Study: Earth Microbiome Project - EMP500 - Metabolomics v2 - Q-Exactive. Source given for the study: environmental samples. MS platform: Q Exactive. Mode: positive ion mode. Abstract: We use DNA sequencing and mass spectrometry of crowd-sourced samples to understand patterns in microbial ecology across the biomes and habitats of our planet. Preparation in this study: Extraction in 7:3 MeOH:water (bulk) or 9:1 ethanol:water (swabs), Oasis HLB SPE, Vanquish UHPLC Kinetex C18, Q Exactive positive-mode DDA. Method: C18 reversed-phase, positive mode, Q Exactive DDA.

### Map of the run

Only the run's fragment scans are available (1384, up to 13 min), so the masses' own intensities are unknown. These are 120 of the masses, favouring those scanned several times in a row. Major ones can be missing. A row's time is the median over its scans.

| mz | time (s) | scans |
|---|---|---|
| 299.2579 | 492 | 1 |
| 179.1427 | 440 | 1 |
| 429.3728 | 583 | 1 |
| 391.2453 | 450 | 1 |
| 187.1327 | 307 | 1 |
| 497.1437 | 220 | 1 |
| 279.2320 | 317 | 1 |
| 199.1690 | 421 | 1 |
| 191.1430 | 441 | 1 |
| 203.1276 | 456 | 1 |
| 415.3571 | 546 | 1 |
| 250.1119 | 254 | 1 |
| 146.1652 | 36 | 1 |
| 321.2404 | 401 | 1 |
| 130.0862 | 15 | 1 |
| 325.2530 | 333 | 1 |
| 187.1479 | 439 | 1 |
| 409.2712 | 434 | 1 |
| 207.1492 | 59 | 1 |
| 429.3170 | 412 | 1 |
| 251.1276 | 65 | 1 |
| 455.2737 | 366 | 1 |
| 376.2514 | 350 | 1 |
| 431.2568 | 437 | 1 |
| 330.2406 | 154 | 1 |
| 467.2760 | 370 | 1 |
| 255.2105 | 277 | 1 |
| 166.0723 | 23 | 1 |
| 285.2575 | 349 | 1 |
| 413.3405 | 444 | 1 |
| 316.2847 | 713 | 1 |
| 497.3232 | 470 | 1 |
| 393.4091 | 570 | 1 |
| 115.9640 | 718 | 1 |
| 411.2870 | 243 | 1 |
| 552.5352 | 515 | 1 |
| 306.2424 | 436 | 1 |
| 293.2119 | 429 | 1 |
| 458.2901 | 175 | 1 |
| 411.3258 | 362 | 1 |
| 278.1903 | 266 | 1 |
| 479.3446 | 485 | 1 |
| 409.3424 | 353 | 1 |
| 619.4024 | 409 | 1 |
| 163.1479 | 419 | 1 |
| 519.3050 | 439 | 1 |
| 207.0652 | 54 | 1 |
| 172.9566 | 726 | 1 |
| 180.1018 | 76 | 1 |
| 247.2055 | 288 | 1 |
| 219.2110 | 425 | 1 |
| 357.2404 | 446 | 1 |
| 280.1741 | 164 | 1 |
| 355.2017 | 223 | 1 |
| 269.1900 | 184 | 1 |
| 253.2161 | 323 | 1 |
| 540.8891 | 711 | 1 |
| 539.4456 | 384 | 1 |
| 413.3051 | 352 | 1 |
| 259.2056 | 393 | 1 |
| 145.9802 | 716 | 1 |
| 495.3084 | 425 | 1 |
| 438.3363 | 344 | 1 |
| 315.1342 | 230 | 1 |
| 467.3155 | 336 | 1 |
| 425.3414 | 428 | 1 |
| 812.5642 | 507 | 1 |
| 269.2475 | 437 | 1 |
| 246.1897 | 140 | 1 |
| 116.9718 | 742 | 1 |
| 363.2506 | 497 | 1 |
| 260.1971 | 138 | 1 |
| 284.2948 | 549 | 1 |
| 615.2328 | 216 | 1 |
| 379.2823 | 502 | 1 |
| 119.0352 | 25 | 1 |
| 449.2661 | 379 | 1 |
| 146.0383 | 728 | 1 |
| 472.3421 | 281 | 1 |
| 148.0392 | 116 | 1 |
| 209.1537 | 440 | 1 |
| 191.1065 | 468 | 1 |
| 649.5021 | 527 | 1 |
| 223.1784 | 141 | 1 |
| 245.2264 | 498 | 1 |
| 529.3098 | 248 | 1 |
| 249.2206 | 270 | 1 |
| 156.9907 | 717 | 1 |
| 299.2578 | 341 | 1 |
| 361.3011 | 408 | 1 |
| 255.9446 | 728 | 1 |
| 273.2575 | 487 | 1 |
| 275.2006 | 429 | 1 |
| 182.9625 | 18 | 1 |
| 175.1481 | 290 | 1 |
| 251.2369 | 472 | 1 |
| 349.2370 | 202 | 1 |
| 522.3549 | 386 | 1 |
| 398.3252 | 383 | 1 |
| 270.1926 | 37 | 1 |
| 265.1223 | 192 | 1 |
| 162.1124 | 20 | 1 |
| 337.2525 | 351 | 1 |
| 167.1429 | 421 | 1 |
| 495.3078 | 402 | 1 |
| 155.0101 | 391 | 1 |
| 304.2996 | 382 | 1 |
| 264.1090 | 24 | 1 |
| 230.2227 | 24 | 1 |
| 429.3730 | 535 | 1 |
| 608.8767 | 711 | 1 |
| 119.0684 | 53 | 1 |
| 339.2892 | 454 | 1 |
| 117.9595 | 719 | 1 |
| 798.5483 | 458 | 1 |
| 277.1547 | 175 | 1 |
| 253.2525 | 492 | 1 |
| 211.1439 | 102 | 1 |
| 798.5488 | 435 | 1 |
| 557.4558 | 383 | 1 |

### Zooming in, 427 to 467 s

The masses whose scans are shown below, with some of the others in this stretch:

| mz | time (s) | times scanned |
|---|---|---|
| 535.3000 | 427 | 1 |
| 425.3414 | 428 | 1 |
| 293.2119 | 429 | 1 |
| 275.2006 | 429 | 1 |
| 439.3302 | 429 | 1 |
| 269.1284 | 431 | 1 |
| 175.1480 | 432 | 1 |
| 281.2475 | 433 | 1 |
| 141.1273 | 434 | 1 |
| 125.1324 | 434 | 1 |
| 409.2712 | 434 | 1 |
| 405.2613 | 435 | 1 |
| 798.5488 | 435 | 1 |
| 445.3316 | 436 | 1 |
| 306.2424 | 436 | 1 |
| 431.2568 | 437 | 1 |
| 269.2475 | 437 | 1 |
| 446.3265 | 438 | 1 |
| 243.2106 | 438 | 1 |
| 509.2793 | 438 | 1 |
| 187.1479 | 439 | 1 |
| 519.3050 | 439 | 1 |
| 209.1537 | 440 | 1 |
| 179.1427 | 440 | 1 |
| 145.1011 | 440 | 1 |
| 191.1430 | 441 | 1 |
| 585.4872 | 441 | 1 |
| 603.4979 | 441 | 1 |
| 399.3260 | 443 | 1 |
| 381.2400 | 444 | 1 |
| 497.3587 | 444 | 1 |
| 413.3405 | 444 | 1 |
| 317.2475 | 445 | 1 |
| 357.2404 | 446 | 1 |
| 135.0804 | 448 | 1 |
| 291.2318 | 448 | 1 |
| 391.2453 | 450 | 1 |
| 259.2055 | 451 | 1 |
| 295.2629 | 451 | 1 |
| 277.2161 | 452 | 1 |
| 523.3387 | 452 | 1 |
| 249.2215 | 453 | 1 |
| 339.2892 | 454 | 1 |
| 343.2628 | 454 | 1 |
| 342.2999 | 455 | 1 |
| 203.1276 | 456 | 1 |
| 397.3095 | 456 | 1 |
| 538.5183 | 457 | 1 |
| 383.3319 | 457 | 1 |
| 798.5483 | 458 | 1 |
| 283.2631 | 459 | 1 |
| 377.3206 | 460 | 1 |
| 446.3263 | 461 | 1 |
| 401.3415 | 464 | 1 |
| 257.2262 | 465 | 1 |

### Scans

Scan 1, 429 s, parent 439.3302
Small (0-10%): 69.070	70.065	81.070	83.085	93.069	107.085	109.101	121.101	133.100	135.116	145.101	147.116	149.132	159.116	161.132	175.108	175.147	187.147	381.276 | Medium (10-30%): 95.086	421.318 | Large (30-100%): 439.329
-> By mass alone: 145.101 C11H13+, 109.101 C8H13+, 107.085 C8H11+, 95.086 C7H11+, 93.069 C7H9+, 83.085 C6H11+, 81.070 C6H9+, 70.065 C4H8N+, 69.070 C5H9+. Commonly read as 70.065 (proline immonium), though other structures fit.

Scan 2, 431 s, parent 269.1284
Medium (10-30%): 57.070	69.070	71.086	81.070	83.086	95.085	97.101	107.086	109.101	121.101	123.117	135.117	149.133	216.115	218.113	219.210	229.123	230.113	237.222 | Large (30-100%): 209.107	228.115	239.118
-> Best ion formula, uncertain: C16H17N2O2+. (p = 0.54).
Annotated peaks: 57.070 C4H9+ | 69.070 C5H9+ | 71.086 C5H11+ | 81.070 C6H9+ | 83.086 C6H11+ | 95.085 C7H11+ | 107.086 C8H11+ | 109.101 C8H13+ | 209.107 C14H13N2+ loss of C2H4O2 | 216.115 C14H16O2+• | 228.115 C15H16O2+• | 229.123 C15H17O2+ loss of CN2 | 239.118 C15H15N2O+ loss of CH2O

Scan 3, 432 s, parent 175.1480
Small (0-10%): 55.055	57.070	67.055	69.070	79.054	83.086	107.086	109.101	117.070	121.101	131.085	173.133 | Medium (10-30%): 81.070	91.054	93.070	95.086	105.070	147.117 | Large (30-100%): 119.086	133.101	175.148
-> Composition C13H19+; not identified further. (p = 1.00).
Annotated peaks: 55.055 C4H7+ | 57.070 C4H9+ | 67.055 C5H7+ | 69.070 C5H9+ | 79.054 C6H7+ loss of C7H12 | 81.070 C6H9+ loss of C7H10 | 91.054 C7H7+ loss of C6H12 | 93.070 C7H9+ loss of C6H10 | 95.086 C7H11+ loss of C6H8 | 105.070 C8H9+ loss of C5H10 | 107.086 C8H11+ loss of C5H8 | 109.101 C8H13+ loss of C5H6 | 119.086 C9H11+ loss of C4H8 | 131.085 C10H11+ loss of C3H8 | 133.101 C10H13+ loss of C3H6 | 147.117 C11H15+ loss of C2H4 | 175.148 C13H19+ precursor

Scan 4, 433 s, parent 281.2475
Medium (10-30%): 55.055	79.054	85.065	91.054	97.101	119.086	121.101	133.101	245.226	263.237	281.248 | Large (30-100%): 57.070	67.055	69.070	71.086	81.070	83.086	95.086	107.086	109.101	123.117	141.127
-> Composition C18H33O2+; not identified further. (p = 1.00). Class: Fatty Acyls.
Annotated peaks: 55.055 C4H7+ | 57.070 C4H9+ | 67.055 C5H7+ | 69.070 C5H9+ | 71.086 C5H11+ | 79.054 C6H7+ | 81.070 C6H9+ | 83.086 C6H11+ | 85.065 C5H9O+ | 91.054 C7H7+ | 95.086 C7H11+ | 97.101 C7H13+ | 107.086 C8H11+ | 109.101 C8H13+ | 119.086 C9H11+ | 123.117 C9H15+ | 133.101 C10H13+ | 141.127 C9H17O+ | 245.226 C18H29+ loss of 2 H2O | 263.237 C18H31O+ loss of H2O | 281.248 C18H33O2+ precursor

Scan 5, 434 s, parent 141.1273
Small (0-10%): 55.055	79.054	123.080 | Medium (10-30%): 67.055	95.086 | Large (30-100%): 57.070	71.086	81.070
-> Composition C9H17O+; not identified further. (p = 1.00).
Annotated peaks: 55.055 C4H7+ loss of C5H10O | 57.070 C4H9+ loss of C5H8O | 67.055 C5H7+ loss of C4H10O | 71.086 C5H11+ loss of C4H6O | 81.070 C6H9+ loss of C3H8O | 95.086 C7H11+ loss of C2H6O

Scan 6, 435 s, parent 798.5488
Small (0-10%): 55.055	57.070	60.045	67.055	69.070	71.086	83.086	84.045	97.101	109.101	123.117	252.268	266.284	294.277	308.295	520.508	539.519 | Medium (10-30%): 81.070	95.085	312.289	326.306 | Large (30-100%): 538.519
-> Ion C40H81NO12P+, likely [M+H]+ of C40H80NO12P; structure open. (p = 0.97). Class: Sphingolipids.
Annotated peaks: 57.070 C4H9+ | 60.045 C2H6NO+ | 67.055 C5H7+ | 69.070 C5H9+ | 81.070 C6H9+ | 83.086 C6H11+ | 84.045 C4H6NO+ | 95.085 C7H11+ | 97.101 C7H13+ | 109.101 C8H13+ | 252.268 C17H34N+ | 266.284 C18H36N+ | 308.295 C20H38NO+ | 312.289 C19H38NO2+ | 326.306 C20H40NO2+ | 520.508 C34H66NO2+ | 538.519 C34H68NO3+

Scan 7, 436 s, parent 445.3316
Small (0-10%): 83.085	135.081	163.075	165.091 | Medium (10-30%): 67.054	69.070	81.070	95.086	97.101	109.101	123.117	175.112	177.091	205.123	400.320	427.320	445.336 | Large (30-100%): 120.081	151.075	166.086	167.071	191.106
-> By mass alone: 167.071 C9H11O3+, 165.091 C10H13O2+, 151.075 C9H11O2+, 135.081 C9H11O+, 123.117 C9H15+, 120.081 C8H10N+, 109.101 C8H13+, 97.101 C7H13+, 95.086 C7H11+, 83.085 C6H11+, 81.070 C6H9+, 69.070 C5H9+, 67.054 C5H7+. Commonly read as 120.081 (phenylalanine immonium), though other structures fit.

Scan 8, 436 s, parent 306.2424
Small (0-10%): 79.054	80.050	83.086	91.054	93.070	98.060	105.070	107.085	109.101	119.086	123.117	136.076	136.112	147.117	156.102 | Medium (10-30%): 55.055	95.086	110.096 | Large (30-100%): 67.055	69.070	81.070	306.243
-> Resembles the [M+H]+ spectrum of FA 18:4 (m/z 277.2162); the precursor differs by +CH3N. That gives C19H31NO2 ([M+H]+). Treat the relationship as a lead only.
Annotated peaks: 55.055 C4H7+ | 67.055 C5H7+ | 69.070 C5H9+ | 79.054 C6H7+ | 80.050 C5H6N+ | 81.070 C6H9+ | 83.086 C6H11+ | 91.054 C7H7+ | 93.070 C7H9+ | 95.086 C7H11+ | 105.070 C8H9+ | 107.085 C8H11+ | 109.101 C8H13+ | 110.096 C7H12N+ | 119.086 C9H11+ | 123.117 C9H15+ | 136.112 C9H14N+ | 147.117 C11H15+ | 306.243 C19H32NO2+ precursor

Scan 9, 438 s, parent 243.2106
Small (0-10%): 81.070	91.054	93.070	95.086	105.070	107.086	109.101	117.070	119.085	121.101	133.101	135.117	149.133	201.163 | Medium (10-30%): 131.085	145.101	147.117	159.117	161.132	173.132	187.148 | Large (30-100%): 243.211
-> Composition C18H27+; not identified further. (p = 1.00).
Annotated peaks: 81.070 C6H9+ | 91.054 C7H7+ | 93.070 C7H9+ | 95.086 C7H11+ | 105.070 C8H9+ | 107.086 C8H11+ | 109.101 C8H13+ | 117.070 C9H9+ | 119.085 C9H11+ | 131.085 C10H11+ | 133.101 C10H13+ | 145.101 C11H13+ loss of C7H14 | 147.117 C11H15+ loss of C7H12 | 149.133 C11H17+ loss of C7H10 | 159.117 C12H15+ loss of C6H12 | 161.132 C12H17+ loss of C6H10 | 173.132 C13H17+ loss of C5H10 | 187.148 C14H19+ loss of C4H8 | 201.163 C15H21+ loss of C3H6 | 243.211 C18H27+ precursor

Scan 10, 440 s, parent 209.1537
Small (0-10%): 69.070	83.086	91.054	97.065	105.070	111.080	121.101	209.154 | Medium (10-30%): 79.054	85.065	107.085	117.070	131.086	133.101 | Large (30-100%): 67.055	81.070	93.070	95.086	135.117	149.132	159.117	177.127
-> Composition C13H21O2+; not identified further. (p = 1.00).
Annotated peaks: 67.055 C5H7+ | 69.070 C5H9+ | 79.054 C6H7+ | 81.070 C6H9+ | 83.086 C6H11+ | 85.065 C5H9O+ | 91.054 C7H7+ | 93.070 C7H9+ | 95.086 C7H11+ | 97.065 C6H9O+ | 105.070 C8H9+ | 107.085 C8H11+ | 111.080 C7H11O+ loss of C6H10O | 131.086 C10H11+ | 133.101 C10H13+ loss of C3H8O2 | 149.132 C11H17+ loss of C2H4O2 | 159.117 C12H15+ | 177.127 C12H17O+ loss of CH4O | 209.154 C13H21O2+ precursor

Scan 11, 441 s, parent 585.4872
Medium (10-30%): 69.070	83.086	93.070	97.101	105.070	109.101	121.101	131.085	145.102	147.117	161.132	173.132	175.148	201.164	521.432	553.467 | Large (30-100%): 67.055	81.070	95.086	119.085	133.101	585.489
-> Composition C38H65O4+; not identified further. (p = 0.96).
Annotated peaks: 67.055 C5H7+ | 69.070 C5H9+ | 81.070 C6H9+ | 83.086 C6H11+ | 93.070 C7H9+ | 95.086 C7H11+ | 97.101 C7H13+ | 105.070 C8H9+ | 109.101 C8H13+ | 119.085 C9H11+ | 131.085 C10H11+ | 133.101 C10H13+ | 145.102 C11H13+ | 147.117 C11H15+ | 161.132 C12H17+ | 173.132 C13H17+ | 175.148 C13H19+ | 201.164 C15H21+ | 585.489 C38H65O4+ precursor

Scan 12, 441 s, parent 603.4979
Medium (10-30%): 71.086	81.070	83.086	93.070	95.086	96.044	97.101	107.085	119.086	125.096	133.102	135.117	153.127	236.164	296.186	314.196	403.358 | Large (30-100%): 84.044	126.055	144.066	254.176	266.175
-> Best ion formula, uncertain: C38H67O5+. This scan alone may not settle the call. Some main peaks are unassigned, so the spectrum may be mixed.

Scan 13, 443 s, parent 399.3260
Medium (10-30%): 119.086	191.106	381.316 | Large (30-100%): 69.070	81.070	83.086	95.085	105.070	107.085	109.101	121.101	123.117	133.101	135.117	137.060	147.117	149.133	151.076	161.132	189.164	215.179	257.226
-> Composition C27H43O2+; not identified further. (p = 1.00). Class: Steroids and steroid derivatives.
Annotated peaks: 69.070 C5H9+ | 81.070 C6H9+ | 83.086 C6H11+ | 95.085 C7H11+ | 105.070 C8H9+ | 107.085 C8H11+ | 109.101 C8H13+ | 119.086 C9H11+ | 123.117 C9H15+ | 133.101 C10H13+ | 137.060 C8H9O2+ | 147.117 C11H15+ | 149.133 C11H17+ | 151.076 C9H11O2+ | 161.132 C12H17+ | 189.164 C14H21+ | 191.106 C12H15O2+ | 215.179 C16H23+ | 257.226 C19H29+

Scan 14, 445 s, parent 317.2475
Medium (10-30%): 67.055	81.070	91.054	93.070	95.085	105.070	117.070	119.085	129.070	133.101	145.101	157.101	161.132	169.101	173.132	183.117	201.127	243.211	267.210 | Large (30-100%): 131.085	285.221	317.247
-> Composition C21H33O2+; not identified further. (p = 1.00).
Annotated peaks: 67.055 C5H7+ | 81.070 C6H9+ | 91.054 C7H7+ | 93.070 C7H9+ | 95.085 C7H11+ | 105.070 C8H9+ | 117.070 C9H9+ | 119.085 C9H11+ | 129.070 C10H9+ | 131.085 C10H11+ | 133.101 C10H13+ | 145.101 C11H13+ | 157.101 C12H13+ | 161.132 C12H17+ | 169.101 C13H13+ | 173.132 C13H17+ | 201.127 C14H17O+ | 243.211 C18H27+ loss of C3H6O2 | 267.210 C20H27+ | 285.221 C20H29O+ loss of CH4O | 317.247 C21H33O2+ precursor

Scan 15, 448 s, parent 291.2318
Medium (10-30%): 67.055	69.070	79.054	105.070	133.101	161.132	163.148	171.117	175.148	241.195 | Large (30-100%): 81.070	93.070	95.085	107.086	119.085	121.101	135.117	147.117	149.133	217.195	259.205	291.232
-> Composition C19H31O2+; not identified further. (p = 1.00). Class: Fatty Acyls.
Annotated peaks: 67.055 C5H7+ | 69.070 C5H9+ | 79.054 C6H7+ | 81.070 C6H9+ | 93.070 C7H9+ | 95.085 C7H11+ | 105.070 C8H9+ | 107.086 C8H11+ | 119.085 C9H11+ | 133.101 C10H13+ | 147.117 C11H15+ | 149.133 C11H17+ | 161.132 C12H17+ | 163.148 C12H19+ | 175.148 C13H19+ | 217.195 C16H25+ loss of C3H6O2 | 241.195 C18H25+ | 259.205 C18H27O+ loss of CH4O | 291.232 C19H31O2+ precursor

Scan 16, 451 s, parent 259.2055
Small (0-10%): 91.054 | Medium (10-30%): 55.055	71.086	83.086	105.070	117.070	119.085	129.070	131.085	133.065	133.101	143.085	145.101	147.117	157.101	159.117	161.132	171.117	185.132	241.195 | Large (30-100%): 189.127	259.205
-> Composition C18H27O+; not identified further. (p = 1.00). Class: Fatty Acyls.
Annotated peaks: 55.055 C4H7+ | 71.086 C5H11+ | 83.086 C6H11+ | 91.054 C7H7+ | 105.070 C8H9+ | 117.070 C9H9+ | 119.085 C9H11+ | 129.070 C10H9+ | 131.085 C10H11+ | 133.065 C9H9O+ | 133.101 C10H13+ | 143.085 C11H11+ | 145.101 C11H13+ | 147.117 C11H15+ | 157.101 C12H13+ | 159.117 C12H15+ | 161.132 C12H17+ loss of C6H10O | 171.117 C13H15+ loss of C5H12O | 185.132 C14H17+ loss of C4H10O | 189.127 C13H17O+ loss of C5H10 | 241.195 C18H25+ loss of H2O | 259.205 C18H27O+ precursor

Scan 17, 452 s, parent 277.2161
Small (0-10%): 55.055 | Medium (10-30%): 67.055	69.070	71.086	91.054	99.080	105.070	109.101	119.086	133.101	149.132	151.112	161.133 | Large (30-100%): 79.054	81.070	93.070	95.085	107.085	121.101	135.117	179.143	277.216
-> Composition C18H29O2+; not identified further. Possibly formed in the source. (p = 1.00).
Annotated peaks: 55.055 C4H7+ | 67.055 C5H7+ | 69.070 C5H9+ | 71.086 C5H11+ | 79.054 C6H7+ | 81.070 C6H9+ | 91.054 C7H7+ | 93.070 C7H9+ | 95.085 C7H11+ | 99.080 C6H11O+ | 105.070 C8H9+ | 107.085 C8H11+ | 109.101 C8H13+ | 119.086 C9H11+ | 133.101 C10H13+ | 149.132 C11H17+ | 151.112 C10H15O+ | 161.133 C12H17+ | 179.143 C12H19O+ loss of C6H10O | 277.216 C18H29O2+ precursor

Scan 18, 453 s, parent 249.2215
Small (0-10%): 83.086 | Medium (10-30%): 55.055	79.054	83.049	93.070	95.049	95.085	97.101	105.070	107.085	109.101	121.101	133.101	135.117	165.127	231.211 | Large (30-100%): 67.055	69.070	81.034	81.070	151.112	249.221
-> Composition C17H29O+; not identified further. (p = 1.00).
Annotated peaks: 55.055 C4H7+ | 67.055 C5H7+ | 69.070 C5H9+ | 79.054 C6H7+ | 81.034 C5H5O+ | 81.070 C6H9+ | 83.049 C5H7O+ | 83.086 C6H11+ | 93.070 C7H9+ | 95.049 C6H7O+ | 95.085 C7H11+ | 97.101 C7H13+ | 105.070 C8H9+ | 107.085 C8H11+ | 109.101 C8H13+ | 133.101 C10H13+ | 151.112 C10H15O+ loss of C7H14 | 165.127 C11H17O+ loss of C6H12 | 231.211 C17H27+ loss of H2O | 249.221 C17H29O+ precursor

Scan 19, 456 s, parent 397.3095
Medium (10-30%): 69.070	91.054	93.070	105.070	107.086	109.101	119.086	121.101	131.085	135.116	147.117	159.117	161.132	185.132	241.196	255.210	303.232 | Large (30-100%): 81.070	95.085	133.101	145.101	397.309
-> Composition C27H41O2+; not identified further. (p = 1.00). Class: Steroids and steroid derivatives.
Candidates, with the chance of each: 3beta,7alpha-Dihydroxy-5-cholestenoate, CC(CCCC(C)C1CCC2C3C(O)C=C4CC(O)CCC4(C)C3CCC12C)C(=O)O as [M+H-2H2O]+ 22% | CC(CCCC(C)C1CCC2C3C=CC4=CC(O)CCC4(C)C3CCC12C)C(=O)O as [M+H-H2O]+ 4% | 3beta,4beta-dihydroxycholest-5-en-26-oate, CC(CCCC(C)C1CCC2C3CC=C4C(O)C(O)CCC4(C)C3CCC12C)C(=O)O as [M+H-2H2O]+ 4% | something else 70%
Annotated peaks: 69.070 C5H9+ | 81.070 C6H9+ | 91.054 C7H7+ | 93.070 C7H9+ | 95.085 C7H11+ | 105.070 C8H9+ | 107.086 C8H11+ | 109.101 C8H13+ | 119.086 C9H11+ | 131.085 C10H11+ | 133.101 C10H13+ | 145.101 C11H13+ | 147.117 C11H15+ | 159.117 C12H15+ | 161.132 C12H17+ | 185.132 C14H17+ | 241.196 C18H25+ | 255.210 C19H27+ | 303.232 C20H31O2+ loss of C7H10 | 397.309 C27H41O2+ precursor

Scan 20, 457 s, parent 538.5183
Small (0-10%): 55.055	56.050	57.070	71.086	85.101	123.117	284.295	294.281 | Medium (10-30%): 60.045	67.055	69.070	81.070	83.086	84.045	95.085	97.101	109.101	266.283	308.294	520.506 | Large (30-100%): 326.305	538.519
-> Composition C34H68NO3+; not identified further. (p = 0.99).
Annotated peaks: 55.055 C4H7+ | 56.050 C3H6N+ | 57.070 C4H9+ | 60.045 C2H6NO+ | 67.055 C5H7+ | 69.070 C5H9+ | 71.086 C5H11+ | 81.070 C6H9+ | 83.086 C6H11+ | 84.045 C4H6NO+ | 85.101 C6H13+ | 95.085 C7H11+ | 97.101 C7H13+ | 109.101 C8H13+ | 123.117 C9H15+ | 266.283 C18H36N+ | 284.295 C18H38NO+ | 308.294 C20H38NO+ | 326.305 C20H40NO2+ | 538.519 C34H68NO3+ precursor

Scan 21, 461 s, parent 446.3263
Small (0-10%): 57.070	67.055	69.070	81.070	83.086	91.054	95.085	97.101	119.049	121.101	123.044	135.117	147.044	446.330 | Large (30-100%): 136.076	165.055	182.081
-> Composition C27H44NO4+; not identified further. (p = 1.00). Class: Carboxylic acids and derivatives.
Annotated peaks: 69.070 C5H9+ | 119.049 C8H7O+ | 123.044 C7H7O2+ | 136.076 C8H10NO+ | 147.044 C9H7O2+ | 165.055 C9H9O3+ | 182.081 C9H12NO3+ | 446.330 C27H44NO4+ precursor

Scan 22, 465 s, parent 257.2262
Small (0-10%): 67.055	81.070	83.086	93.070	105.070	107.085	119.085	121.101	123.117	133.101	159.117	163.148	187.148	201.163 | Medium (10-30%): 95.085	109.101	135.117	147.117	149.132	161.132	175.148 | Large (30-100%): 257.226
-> Composition C19H29+; not identified further. (p = 1.00).
Annotated peaks: 67.055 C5H7+ | 81.070 C6H9+ | 83.086 C6H11+ | 93.070 C7H9+ | 95.085 C7H11+ | 105.070 C8H9+ | 107.085 C8H11+ | 109.101 C8H13+ | 119.085 C9H11+ | 123.117 C9H15+ | 133.101 C10H13+ | 147.117 C11H15+ | 149.132 C11H17+ | 159.117 C12H15+ loss of C7H14 | 161.132 C12H17+ loss of C7H12 | 163.148 C12H19+ loss of C7H10 | 175.148 C13H19+ loss of C6H10 | 187.148 C14H19+ loss of C5H10 | 201.163 C15H21+ loss of C4H8 | 257.226 C19H29+ precursor

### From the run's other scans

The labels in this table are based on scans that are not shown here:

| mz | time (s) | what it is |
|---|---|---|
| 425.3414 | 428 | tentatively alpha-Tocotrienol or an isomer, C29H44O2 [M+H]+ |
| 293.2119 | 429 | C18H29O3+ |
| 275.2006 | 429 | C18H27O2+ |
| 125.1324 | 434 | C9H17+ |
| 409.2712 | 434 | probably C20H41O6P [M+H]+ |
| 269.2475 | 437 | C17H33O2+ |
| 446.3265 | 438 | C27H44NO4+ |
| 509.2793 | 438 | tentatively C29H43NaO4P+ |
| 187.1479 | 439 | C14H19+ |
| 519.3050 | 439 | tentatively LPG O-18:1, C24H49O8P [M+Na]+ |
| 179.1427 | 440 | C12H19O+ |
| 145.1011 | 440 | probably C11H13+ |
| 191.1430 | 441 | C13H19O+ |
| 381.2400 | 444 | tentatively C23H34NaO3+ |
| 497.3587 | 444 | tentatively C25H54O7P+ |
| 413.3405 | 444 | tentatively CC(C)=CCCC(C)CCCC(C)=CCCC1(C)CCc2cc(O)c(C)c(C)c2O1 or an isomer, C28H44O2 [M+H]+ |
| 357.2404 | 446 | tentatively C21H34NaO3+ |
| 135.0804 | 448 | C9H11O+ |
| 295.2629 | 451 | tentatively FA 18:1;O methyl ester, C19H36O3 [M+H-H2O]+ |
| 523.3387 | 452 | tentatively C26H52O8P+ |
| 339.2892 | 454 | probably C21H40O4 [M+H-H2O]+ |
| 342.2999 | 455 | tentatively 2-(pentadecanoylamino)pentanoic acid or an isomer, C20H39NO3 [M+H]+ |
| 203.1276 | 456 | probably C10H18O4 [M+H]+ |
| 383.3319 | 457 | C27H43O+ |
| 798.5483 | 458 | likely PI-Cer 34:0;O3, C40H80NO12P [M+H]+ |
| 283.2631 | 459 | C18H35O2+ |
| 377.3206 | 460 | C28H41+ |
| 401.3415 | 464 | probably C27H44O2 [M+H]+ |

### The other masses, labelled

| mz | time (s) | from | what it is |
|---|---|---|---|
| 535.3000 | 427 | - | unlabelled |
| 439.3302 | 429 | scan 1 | unlabelled |
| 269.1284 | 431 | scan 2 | tentatively C16H17N2O2+ |
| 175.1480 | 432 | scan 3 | C13H19+ |
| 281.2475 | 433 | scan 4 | C18H33O2+ |
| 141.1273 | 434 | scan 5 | C9H17O+ |
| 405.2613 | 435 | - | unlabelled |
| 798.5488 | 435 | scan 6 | probably C40H80NO12P [M+H]+ |
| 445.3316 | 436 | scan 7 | unlabelled |
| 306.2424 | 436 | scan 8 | probably C19H31NO2 [M+H]+ |
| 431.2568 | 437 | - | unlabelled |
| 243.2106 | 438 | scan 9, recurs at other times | C18H27+ (perhaps background, or a peak's tail) |
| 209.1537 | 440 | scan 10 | C13H21O2+ |
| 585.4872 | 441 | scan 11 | C38H65O4+ |
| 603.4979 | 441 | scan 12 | tentatively C38H67O5+ (the spectrum may be mixed) |
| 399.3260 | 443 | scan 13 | C27H43O2+ |
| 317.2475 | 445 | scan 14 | C21H33O2+ |
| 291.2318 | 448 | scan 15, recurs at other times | C19H31O2+ (perhaps background, or a peak's tail) |
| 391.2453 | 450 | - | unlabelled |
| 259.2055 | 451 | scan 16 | C18H27O+ |
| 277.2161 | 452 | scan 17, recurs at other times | C18H29O2+ (perhaps background, or a peak's tail) |
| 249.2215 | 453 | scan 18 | C17H29O+ |
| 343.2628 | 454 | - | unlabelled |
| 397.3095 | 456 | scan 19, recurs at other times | C27H41O2+ (perhaps background, or a peak's tail) |
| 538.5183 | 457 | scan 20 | C34H68NO3+ |
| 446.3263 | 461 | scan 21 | C27H44NO4+ |
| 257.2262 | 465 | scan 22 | C19H29+ |